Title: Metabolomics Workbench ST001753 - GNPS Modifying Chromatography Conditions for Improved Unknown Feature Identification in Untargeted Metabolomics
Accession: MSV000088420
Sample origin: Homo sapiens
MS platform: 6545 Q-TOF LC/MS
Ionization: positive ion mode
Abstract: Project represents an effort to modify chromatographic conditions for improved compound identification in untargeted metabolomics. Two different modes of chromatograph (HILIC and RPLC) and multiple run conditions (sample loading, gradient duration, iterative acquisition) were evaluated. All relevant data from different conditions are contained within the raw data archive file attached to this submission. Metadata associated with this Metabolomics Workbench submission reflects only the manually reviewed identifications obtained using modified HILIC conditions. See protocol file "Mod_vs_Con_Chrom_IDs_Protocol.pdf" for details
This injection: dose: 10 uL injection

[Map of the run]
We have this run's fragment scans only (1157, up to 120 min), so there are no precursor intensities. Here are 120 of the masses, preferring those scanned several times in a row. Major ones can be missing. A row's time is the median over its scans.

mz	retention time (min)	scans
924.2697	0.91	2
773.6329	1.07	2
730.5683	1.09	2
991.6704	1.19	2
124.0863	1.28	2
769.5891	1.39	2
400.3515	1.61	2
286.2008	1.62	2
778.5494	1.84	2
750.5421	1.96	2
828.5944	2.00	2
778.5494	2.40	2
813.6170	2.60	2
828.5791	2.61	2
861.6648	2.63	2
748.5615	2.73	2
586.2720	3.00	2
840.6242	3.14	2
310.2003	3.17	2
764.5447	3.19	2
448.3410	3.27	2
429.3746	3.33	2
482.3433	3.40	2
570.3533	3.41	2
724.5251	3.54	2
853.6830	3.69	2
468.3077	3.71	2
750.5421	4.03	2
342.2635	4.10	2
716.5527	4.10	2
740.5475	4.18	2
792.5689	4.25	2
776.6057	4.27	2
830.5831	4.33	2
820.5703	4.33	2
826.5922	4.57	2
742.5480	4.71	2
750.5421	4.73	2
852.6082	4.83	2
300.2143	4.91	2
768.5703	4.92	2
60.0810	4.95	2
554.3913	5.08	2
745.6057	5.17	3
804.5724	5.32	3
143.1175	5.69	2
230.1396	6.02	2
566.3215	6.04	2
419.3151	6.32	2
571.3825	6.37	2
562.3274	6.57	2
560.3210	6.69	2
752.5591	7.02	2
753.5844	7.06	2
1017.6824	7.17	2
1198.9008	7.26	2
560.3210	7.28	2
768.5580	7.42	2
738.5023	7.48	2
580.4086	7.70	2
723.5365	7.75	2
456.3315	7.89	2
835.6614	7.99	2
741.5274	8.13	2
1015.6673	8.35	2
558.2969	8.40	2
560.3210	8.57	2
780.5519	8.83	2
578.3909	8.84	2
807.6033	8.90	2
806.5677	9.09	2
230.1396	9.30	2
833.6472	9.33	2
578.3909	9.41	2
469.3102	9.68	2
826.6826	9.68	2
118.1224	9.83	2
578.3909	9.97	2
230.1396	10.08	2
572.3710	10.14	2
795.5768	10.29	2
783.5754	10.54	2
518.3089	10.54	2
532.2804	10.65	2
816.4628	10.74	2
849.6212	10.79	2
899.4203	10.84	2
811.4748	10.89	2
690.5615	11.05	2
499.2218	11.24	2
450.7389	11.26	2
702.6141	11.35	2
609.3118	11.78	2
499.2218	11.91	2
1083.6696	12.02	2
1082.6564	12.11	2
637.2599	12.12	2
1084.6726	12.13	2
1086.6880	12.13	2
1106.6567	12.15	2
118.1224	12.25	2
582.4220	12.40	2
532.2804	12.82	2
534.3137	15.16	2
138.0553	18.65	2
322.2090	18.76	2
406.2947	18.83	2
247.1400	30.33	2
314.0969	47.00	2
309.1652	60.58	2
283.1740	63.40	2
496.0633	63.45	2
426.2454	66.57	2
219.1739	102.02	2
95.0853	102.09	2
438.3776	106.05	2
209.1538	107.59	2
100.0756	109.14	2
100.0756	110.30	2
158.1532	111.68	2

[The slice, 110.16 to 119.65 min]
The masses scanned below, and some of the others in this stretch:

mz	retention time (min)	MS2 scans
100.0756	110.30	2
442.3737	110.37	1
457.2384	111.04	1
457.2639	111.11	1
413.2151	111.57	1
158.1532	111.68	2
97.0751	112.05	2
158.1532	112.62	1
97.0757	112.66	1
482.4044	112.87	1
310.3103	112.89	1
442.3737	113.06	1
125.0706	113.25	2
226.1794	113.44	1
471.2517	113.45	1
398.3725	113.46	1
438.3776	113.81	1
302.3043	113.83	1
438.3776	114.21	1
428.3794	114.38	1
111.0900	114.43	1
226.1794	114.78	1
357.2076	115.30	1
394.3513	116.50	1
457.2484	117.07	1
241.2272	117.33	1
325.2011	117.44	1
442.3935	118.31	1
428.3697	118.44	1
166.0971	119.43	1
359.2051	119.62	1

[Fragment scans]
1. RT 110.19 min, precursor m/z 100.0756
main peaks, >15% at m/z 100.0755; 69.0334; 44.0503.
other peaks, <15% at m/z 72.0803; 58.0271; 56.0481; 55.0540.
Tentative composition C5H10NO+. The call may need more than this one scan.
Peak assignments: 100.0755 = precursor; 72.0803 = C4H10N+; 69.0334 = C4H5O+; 55.0540 = C4H7+; 44.0503 = C2H6N+

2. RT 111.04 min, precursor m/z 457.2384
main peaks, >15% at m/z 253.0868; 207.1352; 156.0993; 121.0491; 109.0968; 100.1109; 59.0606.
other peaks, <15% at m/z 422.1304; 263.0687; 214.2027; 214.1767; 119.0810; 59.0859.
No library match. Formula: undetermined. By mass alone: 119.0810 C4H11N2O2+, 59.0606 C2H7N2+.

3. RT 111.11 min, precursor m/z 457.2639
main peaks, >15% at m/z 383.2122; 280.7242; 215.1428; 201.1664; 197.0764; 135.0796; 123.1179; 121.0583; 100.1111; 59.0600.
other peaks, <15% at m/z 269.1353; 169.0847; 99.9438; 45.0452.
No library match. Formula: undetermined. By mass alone: 100.1111 C6H14N+, 59.0600 C2H7N2+.

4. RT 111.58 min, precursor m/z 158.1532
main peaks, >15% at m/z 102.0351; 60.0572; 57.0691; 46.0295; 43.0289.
C9H20NO+; most likely C9H19NO as [M+H]+. No structure assigned.
Peak assignments: 57.0691 = C4H9+; 46.0295 = CH4NO+

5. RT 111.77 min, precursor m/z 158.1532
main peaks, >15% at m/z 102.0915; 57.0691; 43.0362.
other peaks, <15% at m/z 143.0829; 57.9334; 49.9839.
C9H20NO+; most likely C9H19NO as [M+H]+. No structure assigned.
Peak assignments: 102.0915 = C5H12NO+; 57.0691 = C4H9+
Ranked candidates for C9H19NO [M+H]+: 0.12 N,N-dibutylformamide, CCCCN(C=O)CCCC; 0.07 N-tert-butyl-2,2-dimethylpropanamide, CC(C)(C)NC(=O)C(C)(C)C; 0.81 none of these

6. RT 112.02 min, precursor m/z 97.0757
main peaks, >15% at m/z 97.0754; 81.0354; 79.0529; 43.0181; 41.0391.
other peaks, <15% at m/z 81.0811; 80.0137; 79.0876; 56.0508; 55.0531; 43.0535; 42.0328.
C5H9N2+; most likely C5H8N2 as [M+H]+. No structure assigned.

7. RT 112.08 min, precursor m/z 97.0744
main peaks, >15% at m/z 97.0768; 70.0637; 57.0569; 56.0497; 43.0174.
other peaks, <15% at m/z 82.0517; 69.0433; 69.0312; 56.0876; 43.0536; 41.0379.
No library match. Formula: undetermined. Neutral losses: HCN to 70.0637. By mass alone: 56.0497 C3H6N+, 43.0536 C3H7+, 41.0379 C3H5+.

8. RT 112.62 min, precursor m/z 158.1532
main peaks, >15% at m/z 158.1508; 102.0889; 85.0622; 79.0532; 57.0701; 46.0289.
C9H20NO+; most likely C9H19NO as [M+H]+. No structure assigned.
Peak assignments: 79.0532 = C6H7+; 57.0701 = C4H9+; 46.0289 = CH4NO+
Ranked candidates for C9H19NO [M+H]+: 0.15 N,N-dibutylformamide, CCCCN(C=O)CCCC; 0.85 none of these

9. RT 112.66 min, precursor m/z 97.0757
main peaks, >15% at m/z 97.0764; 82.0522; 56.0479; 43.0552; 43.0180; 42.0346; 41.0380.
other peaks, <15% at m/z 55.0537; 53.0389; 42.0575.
Tentative composition C5H9N2+. The call may need more than this one scan.

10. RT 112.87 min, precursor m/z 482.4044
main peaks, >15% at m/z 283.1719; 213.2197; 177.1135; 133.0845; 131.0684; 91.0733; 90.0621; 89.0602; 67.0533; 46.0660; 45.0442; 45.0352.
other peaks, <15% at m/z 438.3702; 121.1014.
Tentative composition C25H56NO7+. The call may need more than this one scan. Some main peaks are unassigned, so the spectrum may be mixed.

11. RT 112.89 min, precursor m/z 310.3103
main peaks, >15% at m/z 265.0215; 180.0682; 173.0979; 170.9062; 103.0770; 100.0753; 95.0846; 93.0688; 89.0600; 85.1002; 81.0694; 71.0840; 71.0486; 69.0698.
C20H40NO+; most likely C20H39NO as [M+H]+. No structure assigned.
Peak assignments: 100.0753 = C5H10NO+; 95.0846 = C7H11+; 93.0688 = C7H9+; 85.1002 = C6H13+; 81.0694 = C6H9+; 71.0486 = C4H7O+; 69.0698 = C5H9+

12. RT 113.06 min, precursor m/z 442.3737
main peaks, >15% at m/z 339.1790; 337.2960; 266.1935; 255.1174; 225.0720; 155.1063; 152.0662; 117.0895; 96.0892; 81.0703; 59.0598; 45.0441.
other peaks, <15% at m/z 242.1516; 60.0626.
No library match. Formula: undetermined. By mass alone: 155.1063 C9H15O2+, 81.0703 C6H9+, 59.0598 C2H7N2+.

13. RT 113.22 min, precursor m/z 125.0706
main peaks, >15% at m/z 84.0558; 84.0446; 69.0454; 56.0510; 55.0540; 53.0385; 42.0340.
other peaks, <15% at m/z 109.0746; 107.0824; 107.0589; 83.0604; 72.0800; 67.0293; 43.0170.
Ion formula C6H9N2O+; adduct and structure open.
Peak assignments: 84.0446 = C4H6NO+; 83.0604 = C4H7N2+; 69.0454 = C3H5N2+; 67.0293 = C3H3N2+; 55.0540 = C4H7+; 53.0385 = C4H5+; 43.0170 = C2H3O+; 42.0340 = C2H4N+

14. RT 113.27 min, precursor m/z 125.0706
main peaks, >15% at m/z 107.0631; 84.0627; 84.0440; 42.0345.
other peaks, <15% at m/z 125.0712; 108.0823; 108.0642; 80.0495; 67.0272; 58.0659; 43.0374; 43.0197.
Ion formula C6H9N2O+; adduct and structure open. A better scan would help confirm this.
Peak assignments: 125.0712 = precursor; 84.0440 = C4H6NO+; 80.0495 = C5H6N+; 58.0659 = C3H8N+; 42.0345 = C2H4N+

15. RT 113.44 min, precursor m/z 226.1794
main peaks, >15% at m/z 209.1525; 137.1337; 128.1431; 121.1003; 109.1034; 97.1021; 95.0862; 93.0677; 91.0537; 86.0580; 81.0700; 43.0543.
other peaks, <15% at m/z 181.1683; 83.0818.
Ion formula C13H24NO2+; adduct and structure open.
Peak assignments: 209.1525 = C13H21O2+; 128.1431 = C8H18N+; 121.1003 = C9H13+; 95.0862 = C7H11+; 91.0537 = C7H7+; 81.0700 = C6H9+; 43.0543 = C3H7+

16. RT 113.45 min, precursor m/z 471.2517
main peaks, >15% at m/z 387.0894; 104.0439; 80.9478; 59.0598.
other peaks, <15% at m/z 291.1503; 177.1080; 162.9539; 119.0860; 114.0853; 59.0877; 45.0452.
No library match. Formula: undetermined. By mass alone: 119.0860 C9H11+, 59.0598 C2H7N2+.

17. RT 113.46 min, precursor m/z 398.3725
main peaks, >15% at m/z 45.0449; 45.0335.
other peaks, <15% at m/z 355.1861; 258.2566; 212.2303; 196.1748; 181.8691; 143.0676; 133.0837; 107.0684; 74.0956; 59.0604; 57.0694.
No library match. Ranked ion formulas (unconfirmed): C23H48N3O2+, score 0.23. By mass alone: 74.0956 C4H12N+, 59.0604 C2H7N2+, 57.0694 C4H9+, 45.0335 C2H5O+.

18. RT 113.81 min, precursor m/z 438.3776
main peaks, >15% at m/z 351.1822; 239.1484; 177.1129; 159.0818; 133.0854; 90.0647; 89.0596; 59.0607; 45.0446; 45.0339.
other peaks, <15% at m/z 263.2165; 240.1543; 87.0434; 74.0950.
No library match. Formula: undetermined. By mass alone: 89.0596 C4H9O2+, 87.0434 C4H7O2+, 59.0607 C2H7N2+, 45.0339 C2H5O+. Possible markers: 89.0596 (polyethylene glycol unit).

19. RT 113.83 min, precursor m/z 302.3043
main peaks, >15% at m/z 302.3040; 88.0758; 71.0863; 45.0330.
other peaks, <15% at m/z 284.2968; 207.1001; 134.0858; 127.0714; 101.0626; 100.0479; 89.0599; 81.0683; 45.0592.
Ion formula C18H40NO2+; adduct and structure open.
Peak assignments: 302.3040 = precursor; 88.0758 = C4H10NO+; 71.0863 = C5H11+; 45.0330 = C2H5O+

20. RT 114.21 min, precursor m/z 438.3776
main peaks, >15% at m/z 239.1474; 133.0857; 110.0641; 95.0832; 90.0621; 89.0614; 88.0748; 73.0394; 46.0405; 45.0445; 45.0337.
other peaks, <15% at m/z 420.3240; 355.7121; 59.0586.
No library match. Formula: undetermined. By mass alone: 133.0857 C6H13O3+, 88.0748 C4H10NO+, 73.0394 C2H5N2O+, 45.0337 C2H5O+. Possible markers: 133.0857 (polyethylene glycol unit).

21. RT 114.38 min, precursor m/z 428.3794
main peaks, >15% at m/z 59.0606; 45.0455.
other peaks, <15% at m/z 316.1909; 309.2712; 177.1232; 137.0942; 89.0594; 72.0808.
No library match. Formula: undetermined. By mass alone: 72.0808 C4H10N+, 59.0606 C2H7N2+.

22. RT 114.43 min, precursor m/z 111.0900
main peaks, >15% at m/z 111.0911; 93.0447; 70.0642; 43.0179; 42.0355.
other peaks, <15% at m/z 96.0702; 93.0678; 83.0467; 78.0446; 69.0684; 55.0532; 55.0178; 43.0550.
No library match. Formula: undetermined. By mass alone: 70.0642 C4H8N+. Possible markers: 70.0642 (proline immonium).

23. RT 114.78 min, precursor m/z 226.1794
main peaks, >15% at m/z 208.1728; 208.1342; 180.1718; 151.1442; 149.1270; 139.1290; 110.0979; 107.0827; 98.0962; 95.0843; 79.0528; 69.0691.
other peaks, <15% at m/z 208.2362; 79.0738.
C13H24NO2+; most likely C13H23NO2 as [M+H]+. No structure assigned.

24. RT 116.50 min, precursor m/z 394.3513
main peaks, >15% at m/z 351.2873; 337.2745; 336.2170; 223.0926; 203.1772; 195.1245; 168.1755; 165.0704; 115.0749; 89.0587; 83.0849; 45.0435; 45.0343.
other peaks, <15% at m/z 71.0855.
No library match. Formula: undetermined. By mass alone: 89.0587 C4H9O2+, 83.0849 C6H11+, 71.0855 C5H11+. Possible markers: 89.0587 (polyethylene glycol unit).

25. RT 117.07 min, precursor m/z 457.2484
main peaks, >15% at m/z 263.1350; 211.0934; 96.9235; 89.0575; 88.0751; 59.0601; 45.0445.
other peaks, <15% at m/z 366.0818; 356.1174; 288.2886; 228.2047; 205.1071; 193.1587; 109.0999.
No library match. Formula: undetermined. By mass alone: 88.0751 C4H10NO+, 59.0601 C2H7N2+.

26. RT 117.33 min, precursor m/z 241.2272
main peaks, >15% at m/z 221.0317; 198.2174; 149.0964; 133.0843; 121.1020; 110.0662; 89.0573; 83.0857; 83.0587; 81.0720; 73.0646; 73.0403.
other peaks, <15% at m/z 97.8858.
Tentative composition C14H29N2O+. Some main peaks are unassigned, so the spectrum may be mixed.

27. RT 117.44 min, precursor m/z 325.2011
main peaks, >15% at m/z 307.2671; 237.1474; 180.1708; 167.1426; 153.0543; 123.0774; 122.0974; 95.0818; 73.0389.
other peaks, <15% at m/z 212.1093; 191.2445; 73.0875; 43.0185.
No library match. Formula: undetermined. By mass alone: 153.0543 C8H9O3+, 73.0389 C2H5N2O+.

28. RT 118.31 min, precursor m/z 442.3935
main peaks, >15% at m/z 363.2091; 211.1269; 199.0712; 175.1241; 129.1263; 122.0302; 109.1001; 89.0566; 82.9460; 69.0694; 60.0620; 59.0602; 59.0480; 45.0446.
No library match. Formula: undetermined. By mass alone: 109.1001 C8H13+, 69.0694 C5H9+, 59.0602 C2H7N2+.

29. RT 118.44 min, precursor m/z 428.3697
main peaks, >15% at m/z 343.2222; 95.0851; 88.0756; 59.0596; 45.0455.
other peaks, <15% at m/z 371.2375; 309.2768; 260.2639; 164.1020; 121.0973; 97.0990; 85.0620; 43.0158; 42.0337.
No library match. Formula: undetermined. By mass alone: 95.0851 C7H11+, 88.0756 C4H10NO+, 59.0596 C2H7N2+, 42.0337 C2H4N+.

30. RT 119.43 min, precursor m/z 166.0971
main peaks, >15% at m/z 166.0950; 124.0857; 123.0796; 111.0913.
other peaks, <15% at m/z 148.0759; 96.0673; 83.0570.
C8H12N3O+; most likely C8H11N3O as [M+H]+. No structure assigned.
Peak assignments: 124.0857 = C6H10N3+; 111.0913 = C6H11N2+

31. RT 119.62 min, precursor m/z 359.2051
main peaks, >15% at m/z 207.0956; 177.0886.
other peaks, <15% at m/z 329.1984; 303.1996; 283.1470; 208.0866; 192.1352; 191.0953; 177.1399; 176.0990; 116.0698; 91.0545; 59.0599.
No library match. Formula: undetermined. By mass alone: 116.0698 C5H10NO2+, 91.0545 C7H7+, 59.0599 C2H7N2+.

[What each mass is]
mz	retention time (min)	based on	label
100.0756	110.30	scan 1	tentatively C5H10NO+
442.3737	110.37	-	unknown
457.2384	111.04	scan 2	unknown
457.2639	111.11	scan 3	unknown
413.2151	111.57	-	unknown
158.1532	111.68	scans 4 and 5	probably C9H19NO [M+H]+
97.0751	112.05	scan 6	probably C5H8N2 [M+H]+
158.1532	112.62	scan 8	probably C9H19NO [M+H]+
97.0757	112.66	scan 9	tentatively C5H9N2+
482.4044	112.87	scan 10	tentatively C25H56NO7+ (the spectrum may be mixed)
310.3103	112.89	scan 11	probably C20H39NO [M+H]+
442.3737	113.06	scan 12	unknown
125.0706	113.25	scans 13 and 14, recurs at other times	C6H9N2O+ (perhaps background, or a peak's tail)
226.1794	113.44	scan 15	C13H24NO2+
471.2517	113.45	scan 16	unknown
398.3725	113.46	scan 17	unknown
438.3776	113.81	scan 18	unknown
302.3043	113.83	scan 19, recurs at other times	C18H40NO2+ (perhaps background, or a peak's tail)
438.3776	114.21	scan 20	unknown
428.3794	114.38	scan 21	unknown
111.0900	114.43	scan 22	unknown
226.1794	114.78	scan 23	probably C13H23NO2 [M+H]+
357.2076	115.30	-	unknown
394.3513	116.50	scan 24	unknown
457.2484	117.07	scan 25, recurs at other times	unknown (perhaps background, or a peak's tail)
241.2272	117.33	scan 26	tentatively C14H29N2O+ (the spectrum may be mixed)
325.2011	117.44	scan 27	unknown
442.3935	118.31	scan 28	unknown
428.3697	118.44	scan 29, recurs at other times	unknown (perhaps background, or a peak's tail)
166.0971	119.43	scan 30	probably C8H11N3O [M+H]+
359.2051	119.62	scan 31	unknown